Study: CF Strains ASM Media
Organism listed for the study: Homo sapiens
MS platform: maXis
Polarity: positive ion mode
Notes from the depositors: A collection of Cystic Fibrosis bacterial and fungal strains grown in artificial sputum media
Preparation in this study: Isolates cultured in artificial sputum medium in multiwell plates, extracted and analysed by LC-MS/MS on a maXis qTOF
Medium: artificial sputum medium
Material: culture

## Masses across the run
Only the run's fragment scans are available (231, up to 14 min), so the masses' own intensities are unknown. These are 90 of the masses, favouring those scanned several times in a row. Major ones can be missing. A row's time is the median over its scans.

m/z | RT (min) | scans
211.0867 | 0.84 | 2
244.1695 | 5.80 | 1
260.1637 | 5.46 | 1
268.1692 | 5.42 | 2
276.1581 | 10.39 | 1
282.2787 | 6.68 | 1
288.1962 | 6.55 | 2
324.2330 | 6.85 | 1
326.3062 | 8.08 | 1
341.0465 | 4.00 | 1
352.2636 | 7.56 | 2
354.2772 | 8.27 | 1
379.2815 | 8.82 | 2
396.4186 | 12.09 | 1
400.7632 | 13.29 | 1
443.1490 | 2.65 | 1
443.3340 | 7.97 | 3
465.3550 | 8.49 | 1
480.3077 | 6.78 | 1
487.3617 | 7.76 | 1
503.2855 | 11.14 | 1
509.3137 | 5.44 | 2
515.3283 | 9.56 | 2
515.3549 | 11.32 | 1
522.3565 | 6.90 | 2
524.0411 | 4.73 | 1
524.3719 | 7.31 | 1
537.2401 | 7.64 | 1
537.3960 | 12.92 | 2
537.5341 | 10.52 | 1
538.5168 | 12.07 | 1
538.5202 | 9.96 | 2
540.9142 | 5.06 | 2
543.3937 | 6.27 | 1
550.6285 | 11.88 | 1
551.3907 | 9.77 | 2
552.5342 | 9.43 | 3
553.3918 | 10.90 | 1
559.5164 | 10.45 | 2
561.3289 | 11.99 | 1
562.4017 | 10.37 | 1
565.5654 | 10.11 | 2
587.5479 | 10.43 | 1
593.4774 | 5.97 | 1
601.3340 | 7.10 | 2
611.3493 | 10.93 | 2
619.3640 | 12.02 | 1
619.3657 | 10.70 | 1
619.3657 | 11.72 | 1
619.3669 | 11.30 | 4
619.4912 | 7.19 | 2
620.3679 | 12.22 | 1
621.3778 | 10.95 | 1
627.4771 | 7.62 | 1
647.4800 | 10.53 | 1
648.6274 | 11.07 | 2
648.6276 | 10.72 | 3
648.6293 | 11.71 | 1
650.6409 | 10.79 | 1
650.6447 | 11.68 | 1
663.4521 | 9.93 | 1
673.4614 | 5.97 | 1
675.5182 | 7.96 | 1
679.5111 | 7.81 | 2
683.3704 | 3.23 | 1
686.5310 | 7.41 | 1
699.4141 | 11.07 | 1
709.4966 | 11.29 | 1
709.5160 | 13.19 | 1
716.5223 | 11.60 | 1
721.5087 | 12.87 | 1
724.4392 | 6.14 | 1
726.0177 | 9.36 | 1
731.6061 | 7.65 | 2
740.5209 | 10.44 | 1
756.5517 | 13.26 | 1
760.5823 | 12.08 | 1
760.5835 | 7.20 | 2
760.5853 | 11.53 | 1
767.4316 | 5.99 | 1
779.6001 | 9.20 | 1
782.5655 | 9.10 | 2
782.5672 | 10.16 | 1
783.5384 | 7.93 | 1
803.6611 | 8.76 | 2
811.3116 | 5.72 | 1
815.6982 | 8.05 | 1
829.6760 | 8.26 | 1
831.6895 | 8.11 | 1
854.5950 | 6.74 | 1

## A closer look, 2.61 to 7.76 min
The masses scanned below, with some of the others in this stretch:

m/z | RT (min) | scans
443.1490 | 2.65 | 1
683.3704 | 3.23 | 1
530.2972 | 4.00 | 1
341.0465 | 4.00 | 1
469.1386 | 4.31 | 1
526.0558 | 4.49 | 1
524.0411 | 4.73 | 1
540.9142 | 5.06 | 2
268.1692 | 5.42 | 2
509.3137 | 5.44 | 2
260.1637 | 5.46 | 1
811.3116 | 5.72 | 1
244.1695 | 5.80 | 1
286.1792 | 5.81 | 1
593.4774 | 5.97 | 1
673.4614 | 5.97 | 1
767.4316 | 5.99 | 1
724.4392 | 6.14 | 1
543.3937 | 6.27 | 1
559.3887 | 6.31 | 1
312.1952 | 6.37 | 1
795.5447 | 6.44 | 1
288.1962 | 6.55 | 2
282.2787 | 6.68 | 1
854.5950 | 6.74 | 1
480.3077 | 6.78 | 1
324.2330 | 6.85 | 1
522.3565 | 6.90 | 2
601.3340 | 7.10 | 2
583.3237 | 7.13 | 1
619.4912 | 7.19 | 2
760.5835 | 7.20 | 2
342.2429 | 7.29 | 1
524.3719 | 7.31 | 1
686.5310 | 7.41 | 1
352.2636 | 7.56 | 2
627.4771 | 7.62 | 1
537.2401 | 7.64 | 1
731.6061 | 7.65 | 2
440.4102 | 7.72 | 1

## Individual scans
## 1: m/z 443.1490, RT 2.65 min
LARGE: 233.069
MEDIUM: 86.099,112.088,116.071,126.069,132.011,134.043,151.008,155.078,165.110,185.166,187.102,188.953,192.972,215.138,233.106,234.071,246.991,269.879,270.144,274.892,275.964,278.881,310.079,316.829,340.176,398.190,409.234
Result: Best ion formula, uncertain: C26H20N4NaO2+. Another ion of the same compound would help confirm this.
Assigned peaks:
  112.088: C5H10N3+
  116.071: C5H10NO2+

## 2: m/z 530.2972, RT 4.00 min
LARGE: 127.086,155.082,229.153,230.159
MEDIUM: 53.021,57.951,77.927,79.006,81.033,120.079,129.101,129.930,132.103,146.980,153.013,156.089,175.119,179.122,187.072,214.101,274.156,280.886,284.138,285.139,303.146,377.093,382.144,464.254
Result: Best ion formula, uncertain: C27H40N5O6+.
Assigned peaks:
  81.033: C5H5O+
  127.086: C6H11N2O+
  129.101: C6H13N2O+
  132.103: C6H14NO2+
  155.082: C7H11N2O2+
  156.089: C5H10N5O+
  175.119: C6H15N4O2+
  187.072: C7H11N2O4+
  274.156: C15H20N3O2+
  285.139: C20H17N2+
  303.146: C15H19N4O3+
Ranked candidates for C27H39N5O6 [M+H]+:
  CCC(C)C(NC(=O)C1CCCN1C(=O)C(Cc1ccccc1)NC(=O)C1CCCN1C(=O)CN)C(=O)O (0.18)
  CC(C)CC(NC(=O)C1CCCN1C(=O)C(Cc1ccccc1)NC(=O)C1CCCN1C(=O)CN)C(=O)O (0.07)
  none of these (0.75)

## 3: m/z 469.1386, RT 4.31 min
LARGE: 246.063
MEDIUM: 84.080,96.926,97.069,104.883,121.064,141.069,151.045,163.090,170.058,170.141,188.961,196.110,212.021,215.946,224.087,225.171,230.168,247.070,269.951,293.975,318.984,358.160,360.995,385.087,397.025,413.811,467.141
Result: Best ion formula, uncertain: C26H18N6NaO2+. Another ion of the same compound would help confirm this.

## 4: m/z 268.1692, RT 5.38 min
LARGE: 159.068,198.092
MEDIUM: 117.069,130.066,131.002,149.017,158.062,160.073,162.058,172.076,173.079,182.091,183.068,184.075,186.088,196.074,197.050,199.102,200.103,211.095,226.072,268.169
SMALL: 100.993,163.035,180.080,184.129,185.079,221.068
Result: Likely formula C18H21NO ([M+H]+, ion C18H22NO+). A better scan would help confirm this.
Assigned peaks:
  130.066: C9H8N+ loss of C9H14O
  172.076: C11H10NO+ loss of C7H12
  180.080: C13H10N+ loss of C5H12O
  184.075: C12H10NO+ loss of C6H12
  196.074: C13H10NO+ loss of C5H12
  198.092: C13H12NO+ loss of C5H10
  268.169: precursor

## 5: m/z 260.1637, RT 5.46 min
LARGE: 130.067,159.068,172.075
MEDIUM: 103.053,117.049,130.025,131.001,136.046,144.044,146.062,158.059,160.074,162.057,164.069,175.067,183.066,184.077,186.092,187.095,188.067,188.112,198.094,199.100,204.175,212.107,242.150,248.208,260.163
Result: Likely formula C16H21NO2 ([M+H]+, ion C16H22NO2+). Class: Quinolines and derivatives.
Assigned peaks:
  103.053: C8H7+ loss of C8H15NO2
  144.044: C9H6NO+ loss of C7H16O
  158.059: C10H8NO+ loss of C6H14O
  160.074: C10H10NO+ loss of C6H12O
  164.069: C9H10NO2+ loss of C7H12
  172.075: C11H10NO+ loss of C5H12O
  186.092: C12H12NO+ loss of C4H10O
  204.175: C14H22N+ loss of C2O2
  212.107: C14H14NO+
  260.163: precursor
Ranked candidates for C16H21NO2 [M+H]+:
  2-(7-hydroxyheptyl)-1H-quinolin-4-one, O=c1cc(CCCCCCCO)[nH]c2ccccc12 (0.10)
  none of these (0.90)

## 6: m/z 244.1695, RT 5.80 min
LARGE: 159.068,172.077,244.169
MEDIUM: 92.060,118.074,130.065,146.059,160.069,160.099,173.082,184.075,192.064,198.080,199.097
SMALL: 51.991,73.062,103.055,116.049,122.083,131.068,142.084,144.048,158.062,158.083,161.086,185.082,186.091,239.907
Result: Likely formula C16H21NO ([M+H]+, ion C16H22NO+). A better scan would help confirm this.
Assigned peaks:
  103.055: C8H7+ loss of C8H15NO
  116.049: C8H6N+ loss of C8H16O
  130.065: C9H8N+ loss of C7H14O
  146.059: C9H8NO+ loss of C7H14
  172.077: C11H10NO+ loss of C5H12
  186.091: C12H12NO+ loss of C4H10
  244.169: precursor
Ranked candidates for C16H21NO [M+H]+:
  HHQ, CCCCCCCc1cc(=O)c2ccccc2[nH]1 (0.22)
  2-(5-methylhexyl)-1H-quinolin-4-one, CC(C)CCCCc1cc(=O)c2ccccc2[nH]1 (0.07)
  none of these (0.71)

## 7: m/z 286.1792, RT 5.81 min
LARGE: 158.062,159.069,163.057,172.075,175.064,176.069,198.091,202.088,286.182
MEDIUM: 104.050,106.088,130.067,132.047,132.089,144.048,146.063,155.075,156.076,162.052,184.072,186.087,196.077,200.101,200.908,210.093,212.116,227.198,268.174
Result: Likely formula C18H23NO2 ([M+H]+, ion C18H24NO2+). Some main peaks are unassigned, so the spectrum may be mixed.

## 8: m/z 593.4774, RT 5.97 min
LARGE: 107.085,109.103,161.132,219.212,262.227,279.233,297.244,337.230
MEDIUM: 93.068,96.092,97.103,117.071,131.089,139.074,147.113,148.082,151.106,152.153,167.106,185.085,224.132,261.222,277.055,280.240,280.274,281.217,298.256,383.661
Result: Best ion formula, uncertain: C36H65O6+.

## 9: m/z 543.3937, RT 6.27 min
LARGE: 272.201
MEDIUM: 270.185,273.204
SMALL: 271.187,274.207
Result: Best ion formula, uncertain: C36H51N2O2+.
Assigned peaks:
  270.185: C18H24NO+
  272.201: C18H26NO+

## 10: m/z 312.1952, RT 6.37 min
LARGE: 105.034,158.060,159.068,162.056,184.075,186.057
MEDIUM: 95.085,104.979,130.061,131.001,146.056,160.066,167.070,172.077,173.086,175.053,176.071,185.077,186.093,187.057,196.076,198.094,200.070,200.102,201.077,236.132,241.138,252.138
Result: Tentative formulas, best first: C20H26NO2+, score 0.69. If right, neutral C20H25NO2, [M+H]+. Under C20H26NO2+: fragments: 252.138 C17H18NO+, 200.070 C12H10NO2+, 196.076 C13H10NO+, 186.093 C12H12NO+, 184.075 C12H10NO+, 176.071 C10H10NO2+, 172.077 C11H10NO+, 162.056 C9H8NO2+, 158.060 C10H8NO+, 105.034 C7H5O+, 95.085 C7H11+. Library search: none.

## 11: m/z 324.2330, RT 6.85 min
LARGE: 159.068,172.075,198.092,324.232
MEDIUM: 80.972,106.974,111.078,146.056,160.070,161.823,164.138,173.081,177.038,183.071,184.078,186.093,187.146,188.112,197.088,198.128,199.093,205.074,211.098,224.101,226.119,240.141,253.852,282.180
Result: Best ion formula, uncertain: C22H30NO+.
Assigned peaks:
  172.075: C11H10NO+ loss of C11H20
  186.093: C12H12NO+ loss of C10H18
  198.092: C13H12NO+ loss of C9H18
  198.128: C14H16N+ loss of C8H14O
  324.232: precursor

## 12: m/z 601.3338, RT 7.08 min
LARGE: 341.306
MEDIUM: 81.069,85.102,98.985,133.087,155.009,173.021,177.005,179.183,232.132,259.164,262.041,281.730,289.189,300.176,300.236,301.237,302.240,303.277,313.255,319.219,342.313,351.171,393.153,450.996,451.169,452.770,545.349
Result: A weak lead: LPI 18:0, C27H53O12P, [M+H]+.
Assigned peaks:
  81.069: C6H9+
  85.102: C6H13+
  98.985: H4O4P+
  133.087: C6H13O3+
  173.021: C3H10O6P+
  301.237: C17H33O4+
  313.255: C22H33O+
  341.306: C21H41O3+
  393.153: C13H30O11P+

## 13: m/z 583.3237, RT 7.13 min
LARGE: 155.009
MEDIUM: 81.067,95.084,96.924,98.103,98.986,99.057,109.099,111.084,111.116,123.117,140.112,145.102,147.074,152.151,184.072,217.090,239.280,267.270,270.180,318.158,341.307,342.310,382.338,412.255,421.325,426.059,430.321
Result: Elutes with scan 12, and the two masses fit one molecule, C27H53O12P, as [M+H]+ there and [M+H-H2O]+ here. The ion is then C27H52O11P+.
Assigned peaks:
  111.116: C8H15+
  123.117: C9H15+
  145.102: C11H13+
  155.009: C3H8O5P+
  267.270: C18H35O+
  341.307: C21H41O3+

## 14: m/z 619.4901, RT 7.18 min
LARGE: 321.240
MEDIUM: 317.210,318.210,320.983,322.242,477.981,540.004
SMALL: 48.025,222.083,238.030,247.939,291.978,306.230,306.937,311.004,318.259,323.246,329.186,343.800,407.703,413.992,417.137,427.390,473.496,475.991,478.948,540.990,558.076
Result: Ion formula C36H68NaO6+; adduct and structure open. A better scan would help confirm this.
Assigned peaks:
  427.390: C28H52NaO+ loss of C8H16O5

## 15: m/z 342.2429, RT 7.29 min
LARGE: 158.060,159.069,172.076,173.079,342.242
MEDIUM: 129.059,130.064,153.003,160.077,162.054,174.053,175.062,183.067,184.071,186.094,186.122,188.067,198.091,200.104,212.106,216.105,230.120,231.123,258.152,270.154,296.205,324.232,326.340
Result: Ion formula C22H32NO2+; adduct and structure open. A better scan would help confirm this.
Assigned peaks:
  158.060: C10H8NO+ loss of C12H24O
  160.077: C10H10NO+ loss of C12H22O
  162.054: C9H8NO2+ loss of C13H24
  172.076: C11H10NO+ loss of C11H22O
  198.091: C13H12NO+ loss of C9H20O
  212.106: C14H14NO+ loss of C8H18O
  324.232: C22H30NO+ loss of H2O
  342.242: precursor

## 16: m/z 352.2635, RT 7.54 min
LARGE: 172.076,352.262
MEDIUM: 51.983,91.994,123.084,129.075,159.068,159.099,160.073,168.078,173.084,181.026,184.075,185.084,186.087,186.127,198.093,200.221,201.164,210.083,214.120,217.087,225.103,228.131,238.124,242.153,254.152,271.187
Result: Likely formula C24H33NO ([M+H]+, ion C24H34NO+). Class: Quinolines and derivatives.
Assigned peaks:
  172.076: C11H10NO+ loss of C13H24
  184.075: C12H10NO+ loss of C12H24
  186.127: C13H16N+ loss of C11H18O
  198.093: C13H12NO+ loss of C11H22
  201.164: C15H21+ loss of C9H13NO
  238.124: C16H16NO+ loss of C8H18
  242.153: C16H20NO+ loss of C8H14
  352.262: precursor
Ranked candidates for C24H33NO [M+H]+:
  2-pentadeca-6,9-dienyl-1H-quinolin-4-one, CCCCCC=CCC=CCCCCCc1cc(=O)c2ccccc2[nH]1 (0.45)
  none of these (0.55)

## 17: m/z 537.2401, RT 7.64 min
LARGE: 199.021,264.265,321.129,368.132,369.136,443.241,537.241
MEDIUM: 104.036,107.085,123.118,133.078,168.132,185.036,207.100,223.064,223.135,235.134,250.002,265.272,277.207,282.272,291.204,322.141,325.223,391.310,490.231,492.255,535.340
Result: Low-mass fragments fit 107.085 C8H11+. No formula scored well. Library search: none.

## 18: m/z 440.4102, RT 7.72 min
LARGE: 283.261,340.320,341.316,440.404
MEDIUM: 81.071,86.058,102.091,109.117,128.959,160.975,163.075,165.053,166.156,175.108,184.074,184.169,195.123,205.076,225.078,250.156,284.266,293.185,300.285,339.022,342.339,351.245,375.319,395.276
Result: Best ion formula, uncertain: C27H54NO3+.

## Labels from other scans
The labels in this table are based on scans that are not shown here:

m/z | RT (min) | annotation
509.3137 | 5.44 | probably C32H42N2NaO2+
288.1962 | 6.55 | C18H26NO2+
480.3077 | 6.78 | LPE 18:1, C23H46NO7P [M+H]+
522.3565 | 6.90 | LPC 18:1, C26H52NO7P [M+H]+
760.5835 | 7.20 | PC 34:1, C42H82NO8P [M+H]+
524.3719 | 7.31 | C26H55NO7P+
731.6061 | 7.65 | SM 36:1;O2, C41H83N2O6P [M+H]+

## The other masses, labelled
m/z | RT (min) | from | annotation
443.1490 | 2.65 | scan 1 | tentatively C26H20N4NaO2+
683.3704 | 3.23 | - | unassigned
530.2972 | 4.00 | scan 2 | tentatively C27H40N5O6+
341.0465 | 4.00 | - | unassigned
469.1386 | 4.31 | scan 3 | tentatively C26H18N6NaO2+
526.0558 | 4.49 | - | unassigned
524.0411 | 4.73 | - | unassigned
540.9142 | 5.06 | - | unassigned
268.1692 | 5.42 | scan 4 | probably C18H21NO [M+H]+
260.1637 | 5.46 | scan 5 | probably C16H21NO2 [M+H]+
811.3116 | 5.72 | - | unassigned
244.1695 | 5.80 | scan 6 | probably C16H21NO [M+H]+
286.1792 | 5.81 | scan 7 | probably C18H23NO2 [M+H]+ (the spectrum may be mixed)
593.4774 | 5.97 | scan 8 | tentatively C36H65O6+
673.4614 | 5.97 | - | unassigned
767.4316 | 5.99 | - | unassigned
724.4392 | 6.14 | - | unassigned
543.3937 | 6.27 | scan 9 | tentatively C36H51N2O2+
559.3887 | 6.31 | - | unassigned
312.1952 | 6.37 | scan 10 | unassigned
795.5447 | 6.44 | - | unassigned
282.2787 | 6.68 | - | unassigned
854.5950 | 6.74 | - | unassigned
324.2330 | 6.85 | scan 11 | tentatively C22H30NO+
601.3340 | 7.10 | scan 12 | tentatively LPI 18:0, C27H53O12P [M+H]+
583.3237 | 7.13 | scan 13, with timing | probably [M+H-H2O]+ of the molecule that gives 601.3340 (tentatively LPI 18:0)
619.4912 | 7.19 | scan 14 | probably C36H68NaO6+
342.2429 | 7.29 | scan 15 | probably C22H32NO2+
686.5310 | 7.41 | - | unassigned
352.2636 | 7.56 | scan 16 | probably C24H33NO [M+H]+
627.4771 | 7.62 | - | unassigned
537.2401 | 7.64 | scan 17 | unassigned
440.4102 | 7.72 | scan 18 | tentatively C27H54NO3+

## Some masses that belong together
- At 7.10 min, 2 masses probably come from one molecule, tentatively LPI 18:0 (C27H53O12P): 601.3340 [M+H]+ and 583.3237 [M+H-H2O]+.